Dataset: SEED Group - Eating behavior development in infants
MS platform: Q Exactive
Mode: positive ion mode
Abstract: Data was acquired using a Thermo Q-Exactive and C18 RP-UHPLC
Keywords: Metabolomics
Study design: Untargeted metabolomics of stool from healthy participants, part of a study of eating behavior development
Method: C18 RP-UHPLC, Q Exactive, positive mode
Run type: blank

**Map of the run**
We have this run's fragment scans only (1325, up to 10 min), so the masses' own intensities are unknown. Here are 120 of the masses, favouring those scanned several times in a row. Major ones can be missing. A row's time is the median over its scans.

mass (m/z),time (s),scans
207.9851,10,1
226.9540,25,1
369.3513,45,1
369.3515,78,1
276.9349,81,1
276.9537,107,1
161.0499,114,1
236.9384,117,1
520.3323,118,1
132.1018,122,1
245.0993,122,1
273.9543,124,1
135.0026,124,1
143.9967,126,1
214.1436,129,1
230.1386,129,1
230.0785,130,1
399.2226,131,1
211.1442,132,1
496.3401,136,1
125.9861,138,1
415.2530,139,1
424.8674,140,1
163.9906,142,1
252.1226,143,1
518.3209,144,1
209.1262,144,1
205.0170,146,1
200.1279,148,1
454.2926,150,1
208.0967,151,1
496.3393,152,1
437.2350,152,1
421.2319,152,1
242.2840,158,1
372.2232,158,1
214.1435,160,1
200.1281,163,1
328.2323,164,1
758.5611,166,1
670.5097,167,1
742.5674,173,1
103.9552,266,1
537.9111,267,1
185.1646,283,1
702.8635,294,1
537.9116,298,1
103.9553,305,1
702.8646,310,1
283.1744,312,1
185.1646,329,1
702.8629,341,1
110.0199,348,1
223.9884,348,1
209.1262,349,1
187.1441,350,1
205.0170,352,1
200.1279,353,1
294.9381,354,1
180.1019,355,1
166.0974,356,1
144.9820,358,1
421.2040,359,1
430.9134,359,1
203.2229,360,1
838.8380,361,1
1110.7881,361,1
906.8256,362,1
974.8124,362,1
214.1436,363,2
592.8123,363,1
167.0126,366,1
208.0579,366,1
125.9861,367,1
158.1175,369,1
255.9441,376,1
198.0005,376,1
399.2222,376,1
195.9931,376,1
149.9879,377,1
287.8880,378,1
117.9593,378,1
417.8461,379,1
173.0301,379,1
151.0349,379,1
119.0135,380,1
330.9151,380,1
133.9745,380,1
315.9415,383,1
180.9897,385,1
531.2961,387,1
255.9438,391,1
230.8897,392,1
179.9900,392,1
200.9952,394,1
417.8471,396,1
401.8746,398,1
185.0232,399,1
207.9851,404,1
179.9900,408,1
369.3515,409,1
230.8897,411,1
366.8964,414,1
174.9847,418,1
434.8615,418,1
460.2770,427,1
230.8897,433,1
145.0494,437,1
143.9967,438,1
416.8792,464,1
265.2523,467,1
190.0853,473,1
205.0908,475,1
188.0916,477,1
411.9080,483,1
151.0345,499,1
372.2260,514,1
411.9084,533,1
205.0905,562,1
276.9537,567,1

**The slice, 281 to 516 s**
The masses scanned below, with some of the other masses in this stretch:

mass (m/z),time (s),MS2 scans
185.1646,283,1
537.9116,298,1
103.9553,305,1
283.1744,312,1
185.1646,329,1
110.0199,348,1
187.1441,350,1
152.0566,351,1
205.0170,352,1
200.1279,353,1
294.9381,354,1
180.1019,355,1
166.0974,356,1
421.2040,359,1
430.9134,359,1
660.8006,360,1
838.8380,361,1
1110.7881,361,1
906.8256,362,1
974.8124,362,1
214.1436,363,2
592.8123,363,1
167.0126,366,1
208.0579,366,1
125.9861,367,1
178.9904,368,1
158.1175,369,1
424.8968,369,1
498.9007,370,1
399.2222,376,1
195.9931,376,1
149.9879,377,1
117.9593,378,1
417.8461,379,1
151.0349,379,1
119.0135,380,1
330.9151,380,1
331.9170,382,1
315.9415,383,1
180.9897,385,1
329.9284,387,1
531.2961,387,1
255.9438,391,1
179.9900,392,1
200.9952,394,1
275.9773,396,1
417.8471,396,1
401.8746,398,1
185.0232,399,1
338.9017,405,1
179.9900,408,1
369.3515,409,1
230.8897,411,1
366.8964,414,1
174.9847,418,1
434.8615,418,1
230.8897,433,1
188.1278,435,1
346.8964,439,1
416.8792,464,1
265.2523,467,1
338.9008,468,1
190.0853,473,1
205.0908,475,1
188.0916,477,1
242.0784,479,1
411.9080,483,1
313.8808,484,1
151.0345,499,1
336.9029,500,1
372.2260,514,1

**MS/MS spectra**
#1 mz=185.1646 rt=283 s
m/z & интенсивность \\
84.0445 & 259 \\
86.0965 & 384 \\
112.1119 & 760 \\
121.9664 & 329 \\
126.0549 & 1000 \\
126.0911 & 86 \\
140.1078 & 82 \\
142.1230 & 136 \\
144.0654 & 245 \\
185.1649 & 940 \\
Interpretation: Ion formula C10H21N2O+; adduct and structure open.

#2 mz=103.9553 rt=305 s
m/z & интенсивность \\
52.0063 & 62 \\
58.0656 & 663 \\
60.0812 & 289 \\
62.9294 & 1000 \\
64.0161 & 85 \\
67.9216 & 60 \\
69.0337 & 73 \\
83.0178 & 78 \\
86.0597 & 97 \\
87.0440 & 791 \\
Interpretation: No confident match or formula.

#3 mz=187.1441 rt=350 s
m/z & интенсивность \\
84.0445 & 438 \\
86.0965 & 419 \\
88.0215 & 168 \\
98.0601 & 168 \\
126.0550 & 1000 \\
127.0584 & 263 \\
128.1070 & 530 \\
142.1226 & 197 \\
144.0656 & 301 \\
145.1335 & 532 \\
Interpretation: C9H19N2O2+; most likely C9H18N2O2 as [M+H]+. No structure assigned. Estimated probability 0.94. Likely class: Carboxylic acids and derivatives.
Candidates for C9H18N2O2 [M+H]+, with the chance of each:
- 23% N-(5-acetamidopentyl)acetamide, CC(=O)NCCCCCNC(C)=O
- 77% other
Peak formulas, by exact mass:
- 84.0445: C4H6NO+
- 86.0965: C5H12N+
- 98.0601: C5H8NO+ (loss of C4H11NO)
- 128.1070: C7H14NO+ (loss of C2H5NO)
- 142.1226: C8H16NO+ (loss of CH3NO)
- 145.1335: C7H17N2O+ (loss of C2H2O)

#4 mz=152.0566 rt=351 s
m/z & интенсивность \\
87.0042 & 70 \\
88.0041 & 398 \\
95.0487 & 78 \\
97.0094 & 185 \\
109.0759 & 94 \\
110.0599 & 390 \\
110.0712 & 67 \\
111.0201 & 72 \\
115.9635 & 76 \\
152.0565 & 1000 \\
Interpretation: Ion formula probably C5H6N5O+. This spectrum alone may not be enough to confirm it.

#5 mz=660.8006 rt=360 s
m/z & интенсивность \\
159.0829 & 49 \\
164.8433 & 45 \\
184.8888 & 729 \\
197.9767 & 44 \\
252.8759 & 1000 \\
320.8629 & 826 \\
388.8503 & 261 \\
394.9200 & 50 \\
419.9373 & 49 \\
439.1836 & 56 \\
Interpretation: Reads as inorganic or metal-containing ion. Estimated probability 0.80.

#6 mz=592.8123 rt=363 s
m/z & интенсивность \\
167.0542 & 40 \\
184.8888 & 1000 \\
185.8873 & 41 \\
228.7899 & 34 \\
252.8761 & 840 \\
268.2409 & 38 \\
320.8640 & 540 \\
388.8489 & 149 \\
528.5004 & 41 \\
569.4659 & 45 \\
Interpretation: Reads as inorganic or metal-containing ion. Estimated probability 0.80.

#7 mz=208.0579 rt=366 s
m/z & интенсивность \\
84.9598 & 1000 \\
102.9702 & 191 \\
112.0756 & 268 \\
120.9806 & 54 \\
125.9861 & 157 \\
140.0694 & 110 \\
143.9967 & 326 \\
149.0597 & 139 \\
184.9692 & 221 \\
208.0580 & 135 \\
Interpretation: Ion formula C8H11NNaO4+; adduct and structure open. Another ion of the same compound would help confirm this. Some main peaks are unassigned, so the spectrum may be mixed.

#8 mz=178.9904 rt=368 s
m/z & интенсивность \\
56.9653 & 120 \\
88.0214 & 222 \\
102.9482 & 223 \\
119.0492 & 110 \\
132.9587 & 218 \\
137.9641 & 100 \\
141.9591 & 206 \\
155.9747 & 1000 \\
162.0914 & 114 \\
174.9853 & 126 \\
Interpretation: Reads as inorganic or metal-containing ion. This scan alone may not settle the call. Estimated probability 0.78.

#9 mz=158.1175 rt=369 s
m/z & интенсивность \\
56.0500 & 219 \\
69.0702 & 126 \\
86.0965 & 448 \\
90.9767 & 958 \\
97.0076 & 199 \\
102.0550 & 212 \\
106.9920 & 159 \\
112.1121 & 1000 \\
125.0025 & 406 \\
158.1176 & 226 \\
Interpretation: C8H16NO2+; most likely C8H15NO2 as [M+H]+. No structure assigned. Estimated probability 0.87.
Peak formulas, by exact mass:
- 56.0500: C3H6N+
- 69.0702: C5H9+ (loss of C3H7NO2)
- 86.0965: C5H12N+ (loss of C3H4O2)
- 102.0550: C4H8NO2+ (loss of C4H8)
- 112.1121: C7H14N+ (loss of CH2O2)
- 158.1176: C8H16NO2+ (precursor)

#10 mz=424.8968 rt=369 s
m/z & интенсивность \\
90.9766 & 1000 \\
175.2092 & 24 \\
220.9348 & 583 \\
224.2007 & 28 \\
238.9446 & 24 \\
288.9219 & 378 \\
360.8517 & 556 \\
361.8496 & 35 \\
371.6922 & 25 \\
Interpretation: Reads as inorganic or metal-containing ion. Estimated probability 0.80.

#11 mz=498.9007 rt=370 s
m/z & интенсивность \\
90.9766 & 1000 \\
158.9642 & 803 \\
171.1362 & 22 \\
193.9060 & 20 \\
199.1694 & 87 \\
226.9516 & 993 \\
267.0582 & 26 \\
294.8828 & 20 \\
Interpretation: Reads as salt cluster ion. Estimated probability 0.96.

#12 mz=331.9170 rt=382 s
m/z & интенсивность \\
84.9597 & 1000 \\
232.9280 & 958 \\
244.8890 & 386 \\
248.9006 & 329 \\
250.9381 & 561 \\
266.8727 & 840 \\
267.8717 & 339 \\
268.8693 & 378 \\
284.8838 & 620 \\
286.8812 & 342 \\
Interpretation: Reads as inorganic or metal-containing ion. Estimated probability 0.80.

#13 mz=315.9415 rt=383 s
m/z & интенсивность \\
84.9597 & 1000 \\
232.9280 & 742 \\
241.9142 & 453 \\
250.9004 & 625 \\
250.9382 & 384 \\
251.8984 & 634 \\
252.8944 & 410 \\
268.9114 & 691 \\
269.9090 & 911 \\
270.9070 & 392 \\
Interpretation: Reads as inorganic or metal-containing ion. Estimated probability 0.80.

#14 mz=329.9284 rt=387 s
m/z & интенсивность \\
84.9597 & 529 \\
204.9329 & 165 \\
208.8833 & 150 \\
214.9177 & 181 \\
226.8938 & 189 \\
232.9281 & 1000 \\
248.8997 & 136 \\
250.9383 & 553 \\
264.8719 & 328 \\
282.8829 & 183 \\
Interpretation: Reads as inorganic or metal-containing ion. Estimated probability 0.65.

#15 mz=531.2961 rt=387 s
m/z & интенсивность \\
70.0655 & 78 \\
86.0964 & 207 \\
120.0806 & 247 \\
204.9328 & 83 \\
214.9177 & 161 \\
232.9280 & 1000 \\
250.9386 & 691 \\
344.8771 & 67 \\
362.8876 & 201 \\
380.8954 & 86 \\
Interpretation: Fragments with one fitting formula: 120.0806 C8H10N+, 86.0964 C5H12N+, 70.0655 C4H8N+. Often a marker: 120.0806 (phenylalanine immonium), 86.0964 (leucine or isoleucine immonium); isomers are possible.

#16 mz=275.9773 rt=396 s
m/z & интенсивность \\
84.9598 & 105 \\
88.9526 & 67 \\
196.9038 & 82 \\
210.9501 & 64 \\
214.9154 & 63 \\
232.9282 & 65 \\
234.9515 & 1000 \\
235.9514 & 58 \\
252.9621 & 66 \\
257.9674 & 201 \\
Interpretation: Reads as inorganic or metal-containing ion. Estimated probability 0.80.

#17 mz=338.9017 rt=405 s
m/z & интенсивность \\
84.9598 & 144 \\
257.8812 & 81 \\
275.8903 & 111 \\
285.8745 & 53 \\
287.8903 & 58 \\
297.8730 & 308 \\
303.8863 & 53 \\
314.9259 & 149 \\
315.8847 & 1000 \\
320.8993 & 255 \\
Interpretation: Reads as inorganic or metal-containing ion. Estimated probability 0.80.

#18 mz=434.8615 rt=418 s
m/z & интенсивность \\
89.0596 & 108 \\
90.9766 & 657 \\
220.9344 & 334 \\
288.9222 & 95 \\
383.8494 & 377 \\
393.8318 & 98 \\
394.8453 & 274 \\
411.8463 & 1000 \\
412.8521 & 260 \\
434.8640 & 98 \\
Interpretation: Reads as inorganic or metal-containing ion. Estimated probability 0.80.

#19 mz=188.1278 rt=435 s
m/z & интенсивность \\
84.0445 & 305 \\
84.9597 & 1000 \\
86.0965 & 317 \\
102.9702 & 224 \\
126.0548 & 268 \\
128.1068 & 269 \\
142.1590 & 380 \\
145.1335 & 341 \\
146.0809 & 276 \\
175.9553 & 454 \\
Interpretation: C9H18NO3+; most likely C9H17NO3 as [M+H]+. No structure assigned. Some main peaks are unassigned, so the spectrum may be mixed.

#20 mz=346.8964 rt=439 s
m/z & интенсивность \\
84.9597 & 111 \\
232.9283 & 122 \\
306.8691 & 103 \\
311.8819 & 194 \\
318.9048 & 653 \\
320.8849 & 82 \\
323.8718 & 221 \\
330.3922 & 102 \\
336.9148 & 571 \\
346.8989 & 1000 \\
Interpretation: Reads as inorganic or metal-containing ion. Estimated probability 0.80.

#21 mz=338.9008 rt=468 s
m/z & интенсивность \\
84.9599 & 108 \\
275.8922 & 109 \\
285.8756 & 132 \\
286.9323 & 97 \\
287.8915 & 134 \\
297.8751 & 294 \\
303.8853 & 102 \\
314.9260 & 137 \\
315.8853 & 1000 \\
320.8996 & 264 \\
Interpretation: Reads as inorganic or metal-containing ion. Estimated probability 0.80.

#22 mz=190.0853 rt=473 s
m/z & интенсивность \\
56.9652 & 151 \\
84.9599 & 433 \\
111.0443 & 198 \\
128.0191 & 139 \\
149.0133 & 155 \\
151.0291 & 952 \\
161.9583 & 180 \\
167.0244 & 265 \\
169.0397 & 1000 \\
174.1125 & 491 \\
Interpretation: Fragments with one fitting formula: 111.0443 C6H7O2+.

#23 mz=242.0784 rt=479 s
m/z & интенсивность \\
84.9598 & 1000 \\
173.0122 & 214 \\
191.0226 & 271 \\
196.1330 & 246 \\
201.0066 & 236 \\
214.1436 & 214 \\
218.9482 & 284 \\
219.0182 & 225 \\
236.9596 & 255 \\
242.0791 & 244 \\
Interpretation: Ion formula probably C12H13NNaO3+. Another ion of the same compound would help confirm this. Some main peaks are unassigned, so the spectrum may be mixed.

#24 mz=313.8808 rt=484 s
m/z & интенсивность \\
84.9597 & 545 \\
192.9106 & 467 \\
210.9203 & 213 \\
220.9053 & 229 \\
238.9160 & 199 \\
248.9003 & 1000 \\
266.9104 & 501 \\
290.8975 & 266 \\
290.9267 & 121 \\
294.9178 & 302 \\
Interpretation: Reads as inorganic or metal-containing ion. Estimated probability 0.80.

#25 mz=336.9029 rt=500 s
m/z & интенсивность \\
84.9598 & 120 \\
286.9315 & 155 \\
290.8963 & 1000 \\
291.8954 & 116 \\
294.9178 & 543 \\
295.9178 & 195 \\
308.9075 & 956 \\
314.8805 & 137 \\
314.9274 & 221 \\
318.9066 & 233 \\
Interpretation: Reads as inorganic or metal-containing ion. Estimated probability 0.80.

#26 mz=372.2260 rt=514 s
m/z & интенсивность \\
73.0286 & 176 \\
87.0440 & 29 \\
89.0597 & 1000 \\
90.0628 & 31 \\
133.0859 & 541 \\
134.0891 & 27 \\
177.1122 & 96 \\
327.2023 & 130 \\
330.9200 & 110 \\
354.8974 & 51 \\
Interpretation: Fragments with one fitting formula: 133.0859 C6H13O3+, 89.0597 C4H9O2+, 73.0286 C3H5O2+. Often a marker: 133.0859 (polyethylene glycol unit), 89.0597 (polyethylene glycol unit); isomers are possible.

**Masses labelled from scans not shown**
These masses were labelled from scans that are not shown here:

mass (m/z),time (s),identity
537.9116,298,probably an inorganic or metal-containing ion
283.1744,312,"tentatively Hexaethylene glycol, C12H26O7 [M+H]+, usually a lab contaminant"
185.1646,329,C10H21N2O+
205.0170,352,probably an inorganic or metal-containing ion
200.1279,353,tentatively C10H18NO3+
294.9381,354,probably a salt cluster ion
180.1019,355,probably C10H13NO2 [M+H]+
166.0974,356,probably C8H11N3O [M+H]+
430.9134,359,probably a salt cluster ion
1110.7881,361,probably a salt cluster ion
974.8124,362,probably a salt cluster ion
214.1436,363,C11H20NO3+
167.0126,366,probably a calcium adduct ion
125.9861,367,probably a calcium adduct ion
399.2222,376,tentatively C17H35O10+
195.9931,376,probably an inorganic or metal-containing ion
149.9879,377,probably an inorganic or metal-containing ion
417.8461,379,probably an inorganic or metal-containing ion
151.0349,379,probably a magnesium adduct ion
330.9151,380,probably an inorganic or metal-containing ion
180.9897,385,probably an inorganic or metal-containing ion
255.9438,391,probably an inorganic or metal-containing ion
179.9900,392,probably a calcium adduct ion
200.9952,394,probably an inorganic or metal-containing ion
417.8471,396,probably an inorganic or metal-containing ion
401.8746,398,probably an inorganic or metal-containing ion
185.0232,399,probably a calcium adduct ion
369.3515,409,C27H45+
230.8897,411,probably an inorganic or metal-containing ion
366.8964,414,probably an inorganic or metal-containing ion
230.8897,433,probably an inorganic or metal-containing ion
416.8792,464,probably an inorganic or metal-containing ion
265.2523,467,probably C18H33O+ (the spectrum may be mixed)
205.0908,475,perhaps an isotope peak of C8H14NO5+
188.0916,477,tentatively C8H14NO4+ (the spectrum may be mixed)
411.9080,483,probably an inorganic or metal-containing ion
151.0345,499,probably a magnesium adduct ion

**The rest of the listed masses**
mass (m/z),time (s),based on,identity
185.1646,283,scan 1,probably C10H21N2O+
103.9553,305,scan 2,unassigned
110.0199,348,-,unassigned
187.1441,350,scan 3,probably C9H18N2O2 [M+H]+
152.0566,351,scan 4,tentatively C5H6N5O+
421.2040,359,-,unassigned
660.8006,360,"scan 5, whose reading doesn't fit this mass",unassigned
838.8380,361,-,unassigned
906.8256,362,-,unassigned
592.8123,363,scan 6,probably an inorganic or metal-containing ion
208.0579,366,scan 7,probably C8H11NNaO4+ (the spectrum may be mixed)
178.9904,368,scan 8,probably an inorganic or metal-containing ion
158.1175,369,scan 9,probably C8H15NO2 [M+H]+
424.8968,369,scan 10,probably an inorganic or metal-containing ion
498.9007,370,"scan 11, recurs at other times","probably a salt cluster ion (perhaps background, or a peak's tail)"
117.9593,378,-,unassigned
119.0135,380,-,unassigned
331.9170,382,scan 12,probably an inorganic or metal-containing ion
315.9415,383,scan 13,probably an inorganic or metal-containing ion
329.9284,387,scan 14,probably an inorganic or metal-containing ion
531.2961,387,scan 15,unassigned
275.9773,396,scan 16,probably an inorganic or metal-containing ion
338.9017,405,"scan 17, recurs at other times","probably an inorganic or metal-containing ion (perhaps background, or a peak's tail)"
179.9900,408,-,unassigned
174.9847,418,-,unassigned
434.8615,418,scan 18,probably an inorganic or metal-containing ion
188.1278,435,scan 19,probably C9H17NO3 [M+H]+ (the spectrum may be mixed)
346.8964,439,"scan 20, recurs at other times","probably an inorganic or metal-containing ion (perhaps background, or a peak's tail)"
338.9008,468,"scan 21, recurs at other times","probably an inorganic or metal-containing ion (perhaps background, or a peak's tail)"
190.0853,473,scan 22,unassigned
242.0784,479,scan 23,tentatively C12H13NNaO3+ (the spectrum may be mixed)
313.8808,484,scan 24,probably an inorganic or metal-containing ion
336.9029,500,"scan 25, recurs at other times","probably an inorganic or metal-containing ion (perhaps background, or a peak's tail)"
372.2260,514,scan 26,unassigned